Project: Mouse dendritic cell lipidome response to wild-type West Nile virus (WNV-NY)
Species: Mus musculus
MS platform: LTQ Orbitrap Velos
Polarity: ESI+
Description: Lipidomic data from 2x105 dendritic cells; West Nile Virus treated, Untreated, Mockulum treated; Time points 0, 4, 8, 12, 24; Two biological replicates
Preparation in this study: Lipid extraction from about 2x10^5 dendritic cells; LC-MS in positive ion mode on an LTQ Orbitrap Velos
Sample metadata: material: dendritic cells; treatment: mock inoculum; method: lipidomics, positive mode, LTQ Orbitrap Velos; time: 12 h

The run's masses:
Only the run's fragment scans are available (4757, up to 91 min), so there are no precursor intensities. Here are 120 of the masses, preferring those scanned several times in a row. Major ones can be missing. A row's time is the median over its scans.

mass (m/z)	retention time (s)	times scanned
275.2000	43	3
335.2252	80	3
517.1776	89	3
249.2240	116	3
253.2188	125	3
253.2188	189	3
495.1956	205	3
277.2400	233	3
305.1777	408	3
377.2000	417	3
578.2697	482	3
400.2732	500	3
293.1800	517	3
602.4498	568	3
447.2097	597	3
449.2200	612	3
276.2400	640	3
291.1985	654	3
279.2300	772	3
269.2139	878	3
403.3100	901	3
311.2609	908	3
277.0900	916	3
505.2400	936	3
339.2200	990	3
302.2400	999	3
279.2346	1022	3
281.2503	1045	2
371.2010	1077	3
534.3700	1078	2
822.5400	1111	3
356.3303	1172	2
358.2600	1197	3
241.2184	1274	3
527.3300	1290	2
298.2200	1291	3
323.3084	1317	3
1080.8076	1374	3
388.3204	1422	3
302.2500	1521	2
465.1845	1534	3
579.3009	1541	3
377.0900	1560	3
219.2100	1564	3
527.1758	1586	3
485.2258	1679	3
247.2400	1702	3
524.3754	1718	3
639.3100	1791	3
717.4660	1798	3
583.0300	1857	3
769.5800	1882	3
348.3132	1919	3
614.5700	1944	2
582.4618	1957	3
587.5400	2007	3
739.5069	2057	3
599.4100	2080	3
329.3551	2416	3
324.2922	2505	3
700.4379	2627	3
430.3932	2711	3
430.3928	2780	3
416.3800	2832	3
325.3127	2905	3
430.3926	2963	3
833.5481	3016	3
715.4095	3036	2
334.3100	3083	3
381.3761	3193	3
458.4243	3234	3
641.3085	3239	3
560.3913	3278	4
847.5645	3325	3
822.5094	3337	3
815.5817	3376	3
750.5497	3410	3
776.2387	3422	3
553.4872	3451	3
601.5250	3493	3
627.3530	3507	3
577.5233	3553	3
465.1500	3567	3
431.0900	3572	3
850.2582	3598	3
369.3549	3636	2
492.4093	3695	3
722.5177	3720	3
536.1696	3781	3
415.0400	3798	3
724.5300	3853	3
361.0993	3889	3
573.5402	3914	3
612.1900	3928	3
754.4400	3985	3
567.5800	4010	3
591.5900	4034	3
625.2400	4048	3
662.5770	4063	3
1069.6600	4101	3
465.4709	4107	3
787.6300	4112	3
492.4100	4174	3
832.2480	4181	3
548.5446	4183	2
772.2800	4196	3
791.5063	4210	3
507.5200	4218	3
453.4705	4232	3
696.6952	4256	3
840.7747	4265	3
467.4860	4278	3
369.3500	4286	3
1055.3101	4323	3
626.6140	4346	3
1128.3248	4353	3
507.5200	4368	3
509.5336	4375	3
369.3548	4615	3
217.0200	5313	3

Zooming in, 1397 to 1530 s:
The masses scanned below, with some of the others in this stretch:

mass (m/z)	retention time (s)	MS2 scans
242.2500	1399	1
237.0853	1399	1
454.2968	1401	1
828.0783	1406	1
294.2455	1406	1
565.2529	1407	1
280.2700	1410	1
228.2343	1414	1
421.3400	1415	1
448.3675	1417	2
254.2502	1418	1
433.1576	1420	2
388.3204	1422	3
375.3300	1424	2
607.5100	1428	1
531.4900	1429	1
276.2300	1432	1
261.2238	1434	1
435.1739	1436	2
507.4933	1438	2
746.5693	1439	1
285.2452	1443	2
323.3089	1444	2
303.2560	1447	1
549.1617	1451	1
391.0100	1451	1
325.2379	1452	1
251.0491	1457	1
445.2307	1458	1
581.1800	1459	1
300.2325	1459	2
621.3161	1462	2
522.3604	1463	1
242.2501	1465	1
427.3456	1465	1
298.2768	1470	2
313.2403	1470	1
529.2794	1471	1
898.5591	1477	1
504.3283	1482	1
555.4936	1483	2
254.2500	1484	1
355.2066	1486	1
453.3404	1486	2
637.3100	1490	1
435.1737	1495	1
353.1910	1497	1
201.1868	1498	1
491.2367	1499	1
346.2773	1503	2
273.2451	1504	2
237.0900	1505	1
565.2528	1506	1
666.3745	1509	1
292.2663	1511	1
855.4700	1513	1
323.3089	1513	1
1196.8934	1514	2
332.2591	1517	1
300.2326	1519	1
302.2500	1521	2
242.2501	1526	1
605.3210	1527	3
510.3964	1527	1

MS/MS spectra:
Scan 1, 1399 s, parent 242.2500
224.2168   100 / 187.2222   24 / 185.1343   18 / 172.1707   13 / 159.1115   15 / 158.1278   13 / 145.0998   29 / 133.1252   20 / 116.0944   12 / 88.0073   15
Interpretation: Low-mass fragments fit 172.1707 C10H22NO+.

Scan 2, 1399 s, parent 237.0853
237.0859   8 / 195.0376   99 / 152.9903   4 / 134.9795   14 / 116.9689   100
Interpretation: Likely calcium adduct ion: CaC8H21O3S+.

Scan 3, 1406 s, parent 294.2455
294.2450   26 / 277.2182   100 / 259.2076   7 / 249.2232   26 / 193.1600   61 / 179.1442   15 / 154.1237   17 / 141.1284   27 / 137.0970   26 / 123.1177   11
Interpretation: Losses from the precursor: NH3 to 277.2182, CH3NO to 249.2232. Ion formula probably C18H32NO2+.

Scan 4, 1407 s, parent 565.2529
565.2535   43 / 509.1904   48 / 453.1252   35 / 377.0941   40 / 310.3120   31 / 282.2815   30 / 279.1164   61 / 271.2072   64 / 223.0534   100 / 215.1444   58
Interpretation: Losses from the precursor: C4H8 to 509.1904. Ion formula probably C29H43O7P2+.

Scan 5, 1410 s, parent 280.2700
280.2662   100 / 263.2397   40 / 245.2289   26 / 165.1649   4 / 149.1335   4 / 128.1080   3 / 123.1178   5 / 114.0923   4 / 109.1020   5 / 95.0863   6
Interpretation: Unassigned.

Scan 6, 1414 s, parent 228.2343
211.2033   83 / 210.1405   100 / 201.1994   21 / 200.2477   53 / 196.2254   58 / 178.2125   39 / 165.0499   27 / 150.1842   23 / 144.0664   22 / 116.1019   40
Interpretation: Ion formula probably C14H30NO+. Much of the strong signal is not assigned to this ion.

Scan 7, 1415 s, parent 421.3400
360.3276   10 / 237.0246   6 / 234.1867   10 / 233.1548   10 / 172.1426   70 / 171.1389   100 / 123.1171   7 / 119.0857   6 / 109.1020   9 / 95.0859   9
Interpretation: Low-mass fragments fit 109.1020 C8H13+, 95.0859 C7H11+.

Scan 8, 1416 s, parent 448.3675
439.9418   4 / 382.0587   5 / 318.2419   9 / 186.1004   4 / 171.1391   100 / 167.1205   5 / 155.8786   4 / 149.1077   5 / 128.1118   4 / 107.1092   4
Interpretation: Ion formula probably C24H50NO6+.
Possible structures for C24H46O6 [M+NH4]+ (probability):
  Sorbitan stearate, CCCCCCCCCCCCCCCCCC(=O)OCC(O)C1OCC(O)C1O 0.18
  not listed 0.82

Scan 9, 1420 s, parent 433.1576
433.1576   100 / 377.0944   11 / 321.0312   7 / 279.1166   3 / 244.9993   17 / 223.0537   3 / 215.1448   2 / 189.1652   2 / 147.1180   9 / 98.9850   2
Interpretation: Losses from the precursor: C4H8 to 377.0944. Low-mass fragments fit 147.1180 C11H15+. Ranked ion formulas (unconfirmed): C19H31O7P2+ 0.44; C24H27NaO4P+ 0.13.

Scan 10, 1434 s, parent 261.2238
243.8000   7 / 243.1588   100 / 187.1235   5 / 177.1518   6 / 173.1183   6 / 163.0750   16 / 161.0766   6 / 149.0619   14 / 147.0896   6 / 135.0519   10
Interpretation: Ion formula probably C18H29O+. This scan alone may not settle the call. Much of the strong signal is not assigned to this ion.

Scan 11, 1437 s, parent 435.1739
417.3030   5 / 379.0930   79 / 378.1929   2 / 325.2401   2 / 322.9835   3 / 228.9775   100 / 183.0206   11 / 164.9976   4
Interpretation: Ion formula C19H33O7P2+; adduct and structure open. This scan alone may not settle the call. Much of the strong signal is not assigned to this ion.

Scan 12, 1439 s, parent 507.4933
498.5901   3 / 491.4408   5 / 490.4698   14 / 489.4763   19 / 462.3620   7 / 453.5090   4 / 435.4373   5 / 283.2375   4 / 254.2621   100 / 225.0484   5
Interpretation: Ion formula probably C32H63N2O2+.

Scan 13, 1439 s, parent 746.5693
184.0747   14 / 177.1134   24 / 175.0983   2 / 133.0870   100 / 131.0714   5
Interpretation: Tentatively CCCCCCCCCCCCCOCCOCCOCCOCCOCCOCCOCCOCCOCCOCCOCCOCCO or a related isomer (C37H76O13, [M+NH4]+).

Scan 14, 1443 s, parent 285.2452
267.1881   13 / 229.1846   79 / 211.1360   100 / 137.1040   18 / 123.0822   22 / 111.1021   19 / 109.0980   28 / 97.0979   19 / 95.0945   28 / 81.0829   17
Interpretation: Ion formula C17H33O3+; adduct and structure open. This scan alone may not settle the call. Much of the strong signal is not assigned to this ion.

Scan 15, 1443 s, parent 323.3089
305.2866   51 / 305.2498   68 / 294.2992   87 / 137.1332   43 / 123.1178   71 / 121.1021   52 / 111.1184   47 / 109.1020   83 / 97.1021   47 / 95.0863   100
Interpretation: Ion formula probably C20H39N2O+.

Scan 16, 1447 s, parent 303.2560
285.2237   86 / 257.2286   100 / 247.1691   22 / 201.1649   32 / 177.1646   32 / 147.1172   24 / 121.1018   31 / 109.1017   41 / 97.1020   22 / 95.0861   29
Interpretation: Ion formula probably C17H35O4+. This ion alone may not settle the call.

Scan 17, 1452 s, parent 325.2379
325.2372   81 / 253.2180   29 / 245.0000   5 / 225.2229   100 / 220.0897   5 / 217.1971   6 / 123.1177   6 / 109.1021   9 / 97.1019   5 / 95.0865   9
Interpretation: Low-mass fragments fit 123.1177 C9H15+, 109.1021 C8H13+, 97.1019 C7H13+, 95.0865 C7H11+. Ranked ion formulas (unconfirmed): C17H34NaO4+ 0.08.

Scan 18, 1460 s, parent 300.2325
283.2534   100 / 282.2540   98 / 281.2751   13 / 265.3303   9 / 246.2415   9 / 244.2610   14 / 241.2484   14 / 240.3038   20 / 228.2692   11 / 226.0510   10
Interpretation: Ion formula C18H31NNaO+; adduct and structure open. This ion alone may not settle the call. Much of the strong signal is not assigned to this ion.

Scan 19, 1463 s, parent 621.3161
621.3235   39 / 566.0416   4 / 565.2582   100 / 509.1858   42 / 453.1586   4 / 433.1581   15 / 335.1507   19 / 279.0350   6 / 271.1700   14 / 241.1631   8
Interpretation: Ion formula C33H51O7P2+; adduct and structure open. This scan alone may not settle the call.

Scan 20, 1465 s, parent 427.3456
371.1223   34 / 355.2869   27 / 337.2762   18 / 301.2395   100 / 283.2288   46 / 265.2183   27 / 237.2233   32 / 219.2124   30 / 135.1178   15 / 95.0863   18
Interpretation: Ion C25H47O5+, likely [M+H]+ of C25H46O5; structure open.

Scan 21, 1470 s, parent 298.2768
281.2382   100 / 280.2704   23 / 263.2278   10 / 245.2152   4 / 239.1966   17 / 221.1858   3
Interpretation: Ion formula probably C18H36NO2+. This scan alone may not settle the call. Much of the strong signal is not assigned to this ion.

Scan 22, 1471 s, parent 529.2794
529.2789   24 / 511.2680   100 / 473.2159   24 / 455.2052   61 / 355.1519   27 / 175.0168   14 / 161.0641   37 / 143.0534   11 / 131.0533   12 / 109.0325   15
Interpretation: Losses from the precursor: H2O to 511.2680, C4H8 to 473.2159. Ranked ion formulas (unconfirmed): C27H46O6PS+ 0.23.

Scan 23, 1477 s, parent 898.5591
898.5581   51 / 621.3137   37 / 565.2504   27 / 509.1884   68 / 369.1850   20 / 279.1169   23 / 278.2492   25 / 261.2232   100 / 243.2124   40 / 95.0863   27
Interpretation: Low-mass fragments fit 95.0863 C7H11+.

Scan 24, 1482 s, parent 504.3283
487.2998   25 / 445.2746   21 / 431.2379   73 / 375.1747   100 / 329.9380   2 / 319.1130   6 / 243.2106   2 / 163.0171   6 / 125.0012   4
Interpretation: Ion formula probably C29H47NO4P+.
Possible structures for C29H43O4P [M+NH4]+ (probability):
  CC(C)(C)c1cc2c(c(C(C)(C)C)c1)OP(=O)(O)Oc1c(cc(C(C)(C)C)cc1C(C)(C)C)C2 0.47
  not listed 0.53

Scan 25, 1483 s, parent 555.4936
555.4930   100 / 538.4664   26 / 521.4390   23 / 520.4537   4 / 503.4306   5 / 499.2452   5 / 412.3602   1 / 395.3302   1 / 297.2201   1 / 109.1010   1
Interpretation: Losses from the precursor: NH3 to 538.4664. Ion formula probably C36H63N2O2+. This scan alone may not settle the call.

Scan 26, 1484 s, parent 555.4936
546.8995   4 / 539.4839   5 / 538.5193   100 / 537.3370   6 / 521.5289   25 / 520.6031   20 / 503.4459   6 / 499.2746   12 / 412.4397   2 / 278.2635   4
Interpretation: Ion formula probably C36H63N2O2+. This scan alone may not settle the call. Much of the strong signal is not assigned to this ion.

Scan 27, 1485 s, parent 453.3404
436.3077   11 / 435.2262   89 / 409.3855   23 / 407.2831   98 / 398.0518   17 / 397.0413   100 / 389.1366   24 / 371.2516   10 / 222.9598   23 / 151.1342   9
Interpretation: Ion formula probably C30H45O3+. Much of the strong signal is not assigned to this ion.

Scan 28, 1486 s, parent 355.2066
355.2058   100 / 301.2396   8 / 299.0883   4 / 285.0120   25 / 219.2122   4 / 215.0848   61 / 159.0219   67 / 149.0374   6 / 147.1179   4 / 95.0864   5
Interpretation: Low-mass fragments fit 147.1179 C11H15+, 95.0864 C7H11+.

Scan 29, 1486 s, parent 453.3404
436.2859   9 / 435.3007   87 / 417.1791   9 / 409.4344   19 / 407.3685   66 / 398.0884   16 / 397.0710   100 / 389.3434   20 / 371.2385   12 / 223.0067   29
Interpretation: Ion formula probably C30H45O3+. Much of the strong signal is not assigned to this ion.

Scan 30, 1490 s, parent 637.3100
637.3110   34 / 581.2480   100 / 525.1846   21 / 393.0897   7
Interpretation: Losses from the precursor: C4H8 to 581.2480. Ranked ion formulas (unconfirmed): C29H49O15+ 0.15.

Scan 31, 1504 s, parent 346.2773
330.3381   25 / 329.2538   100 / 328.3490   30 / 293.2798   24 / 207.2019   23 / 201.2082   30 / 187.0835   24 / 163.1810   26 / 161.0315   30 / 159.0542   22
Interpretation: Ion formula probably C22H36NO2+. Much of the strong signal is not assigned to this ion.

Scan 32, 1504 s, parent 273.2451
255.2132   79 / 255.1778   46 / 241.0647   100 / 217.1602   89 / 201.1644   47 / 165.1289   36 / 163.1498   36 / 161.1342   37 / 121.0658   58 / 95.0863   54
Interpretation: Unknown.

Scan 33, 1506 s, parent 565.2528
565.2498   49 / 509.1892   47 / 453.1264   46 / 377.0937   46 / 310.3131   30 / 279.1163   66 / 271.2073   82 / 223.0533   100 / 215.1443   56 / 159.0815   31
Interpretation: Losses from the precursor: C4H8 to 509.1892. Ion formula probably C29H43O7P2+.

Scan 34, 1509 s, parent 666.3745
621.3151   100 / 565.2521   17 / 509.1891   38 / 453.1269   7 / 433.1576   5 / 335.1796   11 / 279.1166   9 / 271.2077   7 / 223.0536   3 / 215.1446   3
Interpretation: Losses from the precursor: C2H7N to 621.3151. Ranked ion formulas (unconfirmed): C35H58NO7P2+ 0.49.

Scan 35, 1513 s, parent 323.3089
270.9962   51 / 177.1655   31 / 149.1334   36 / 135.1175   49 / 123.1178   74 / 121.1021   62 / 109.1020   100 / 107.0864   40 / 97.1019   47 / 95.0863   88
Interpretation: Ion formula probably C20H39N2O+. This ion alone may not settle the call.

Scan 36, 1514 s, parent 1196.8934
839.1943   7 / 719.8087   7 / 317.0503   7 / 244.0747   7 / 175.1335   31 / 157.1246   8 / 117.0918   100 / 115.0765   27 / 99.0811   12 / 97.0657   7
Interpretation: [M+NH4]+ of C60H122O21; best candidate, uncertain: CC(O)COC(C)COC(C)COC(C)COC(C)COC(C)COC(C)COC(C)COC(C)COC(C)COC(C)COC(C)COC(C)COC(C)COC(C)COC(C)COC(C)COC(C)COC(C)COC(C)CO.
Possible structures for C60H122O21 [M+NH4]+ (probability):
  CC(O)COC(C)COC(C)COC(C)COC(C)COC(C)COC(C)COC(C)COC(C)COC(C)COC(C)COC(C)COC(C)COC(C)COC(C)COC(C)COC(C)COC(C)COC(C)COC(C)CO 0.60
  not listed 0.40

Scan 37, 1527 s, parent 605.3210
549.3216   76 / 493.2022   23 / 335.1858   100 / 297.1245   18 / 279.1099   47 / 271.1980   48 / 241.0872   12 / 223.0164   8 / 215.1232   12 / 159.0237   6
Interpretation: Ion formula C33H51O6P2+; adduct and structure open. This scan alone may not settle the call.

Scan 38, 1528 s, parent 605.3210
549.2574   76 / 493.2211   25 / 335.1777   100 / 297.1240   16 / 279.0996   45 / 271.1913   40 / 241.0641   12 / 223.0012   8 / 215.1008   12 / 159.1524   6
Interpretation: Losses from the precursor: C4H8 to 549.2574. Likely Bis (2,4-di-tert-butylphenyl) pentaerythritol diphosphite, CC(C)(C)c1ccc(OP2OCC3(CO2)COP(Oc2ccc(C(C)(C)C)cc2C(C)(C)C)OC3)c(C(C)(C)C)c1 (C33H50O6P2, [M+H]+). Class: Benzene and substituted derivatives. This scan alone may not settle the call.
Possible structures for C33H50O6P2 [M+H]+ (probability):
  Bis (2,4-di-tert-butylphenyl) pentaerythritol diphosphite, CC(C)(C)c1ccc(OP2OCC3(CO2)COP(Oc2ccc(C(C)(C)C)cc2C(C)(C)C)OC3)c(C(C)(C)C)c1 0.73
  not listed 0.27

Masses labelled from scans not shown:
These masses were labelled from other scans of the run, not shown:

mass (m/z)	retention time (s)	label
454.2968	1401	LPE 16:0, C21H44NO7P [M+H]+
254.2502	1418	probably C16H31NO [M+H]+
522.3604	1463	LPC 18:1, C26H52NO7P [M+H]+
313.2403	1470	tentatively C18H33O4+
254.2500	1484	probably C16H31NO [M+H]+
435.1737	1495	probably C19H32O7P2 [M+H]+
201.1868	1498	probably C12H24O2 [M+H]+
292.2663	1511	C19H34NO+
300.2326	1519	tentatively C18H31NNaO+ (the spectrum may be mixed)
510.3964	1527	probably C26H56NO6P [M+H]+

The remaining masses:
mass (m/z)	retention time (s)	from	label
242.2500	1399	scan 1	unassigned
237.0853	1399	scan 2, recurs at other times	probably a calcium adduct ion (perhaps background, or a peak's tail)
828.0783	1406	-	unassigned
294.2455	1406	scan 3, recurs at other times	tentatively C18H32NO2+ (perhaps background, or a peak's tail)
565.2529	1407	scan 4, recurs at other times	tentatively C29H43O7P2+ (perhaps background, or a peak's tail)
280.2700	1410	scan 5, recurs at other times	unassigned (perhaps background, or a peak's tail)
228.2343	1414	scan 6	tentatively C14H30NO+ (the spectrum may be mixed)
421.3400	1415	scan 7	unassigned
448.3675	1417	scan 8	tentatively C24H50NO6+
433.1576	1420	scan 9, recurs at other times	unassigned (perhaps background, or a peak's tail)
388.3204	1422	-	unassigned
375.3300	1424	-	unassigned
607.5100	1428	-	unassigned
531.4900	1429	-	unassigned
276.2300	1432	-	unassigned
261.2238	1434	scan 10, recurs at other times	tentatively C18H29O+ (the spectrum may be mixed) (perhaps background, or a peak's tail)
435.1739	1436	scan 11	probably C19H33O7P2+ (the spectrum may be mixed)
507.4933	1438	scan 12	tentatively C32H63N2O2+
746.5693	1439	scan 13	tentatively CCCCCCCCCCCCCOCCOCCOCCOCCOCCOCCOCCOCCOCCOCCOCCOCCO or an isomer, C37H76O13 [M+NH4]+, usually a lab contaminant
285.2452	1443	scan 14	probably C17H33O3+ (the spectrum may be mixed)
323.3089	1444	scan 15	tentatively C20H39N2O+
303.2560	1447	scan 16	tentatively C17H35O4+
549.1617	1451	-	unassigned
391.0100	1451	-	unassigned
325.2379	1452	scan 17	unassigned
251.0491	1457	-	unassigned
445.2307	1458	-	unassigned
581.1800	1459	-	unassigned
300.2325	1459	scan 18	probably C18H31NNaO+ (the spectrum may be mixed)
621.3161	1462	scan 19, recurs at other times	probably C33H51O7P2+ (perhaps background, or a peak's tail)
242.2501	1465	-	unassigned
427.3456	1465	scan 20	probably C25H46O5 [M+H]+
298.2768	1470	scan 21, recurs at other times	tentatively C18H36NO2+ (the spectrum may be mixed) (perhaps background, or a peak's tail)
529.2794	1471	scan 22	unassigned
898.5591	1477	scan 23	unassigned
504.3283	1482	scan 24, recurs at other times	tentatively C29H47NO4P+ (perhaps background, or a peak's tail)
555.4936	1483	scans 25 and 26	tentatively C36H63N2O2+
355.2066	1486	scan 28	unassigned
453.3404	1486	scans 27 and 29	tentatively C30H45O3+ (the spectrum may be mixed)
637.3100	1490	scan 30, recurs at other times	unassigned (perhaps background, or a peak's tail)
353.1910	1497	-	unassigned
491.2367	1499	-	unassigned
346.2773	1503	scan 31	tentatively C22H36NO2+ (the spectrum may be mixed)
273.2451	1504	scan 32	unassigned
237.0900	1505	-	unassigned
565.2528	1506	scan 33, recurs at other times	tentatively C29H43O7P2+ (perhaps background, or a peak's tail)
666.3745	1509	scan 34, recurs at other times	unassigned (perhaps background, or a peak's tail)
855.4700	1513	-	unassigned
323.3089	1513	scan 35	tentatively C20H39N2O+
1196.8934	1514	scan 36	tentatively CC(O)COC(C)COC(C)COC(C)COC(C)COC(C)COC(C)COC(C)COC(C)COC(C)COC(C)COC(C)COC(C)COC(C)COC(C)COC(C)COC(C)COC(C)COC(C)COC(C)CO, C60H122O21 [M+NH4]+, usually a lab contaminant
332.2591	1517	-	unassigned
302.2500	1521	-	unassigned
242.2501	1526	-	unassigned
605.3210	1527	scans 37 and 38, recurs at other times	likely Bis (2,4-di-tert-butylphenyl) pentaerythritol diphosphite, C33H50O6P2 [M+H]+, usually a lab contaminant (perhaps background, or a peak's tail)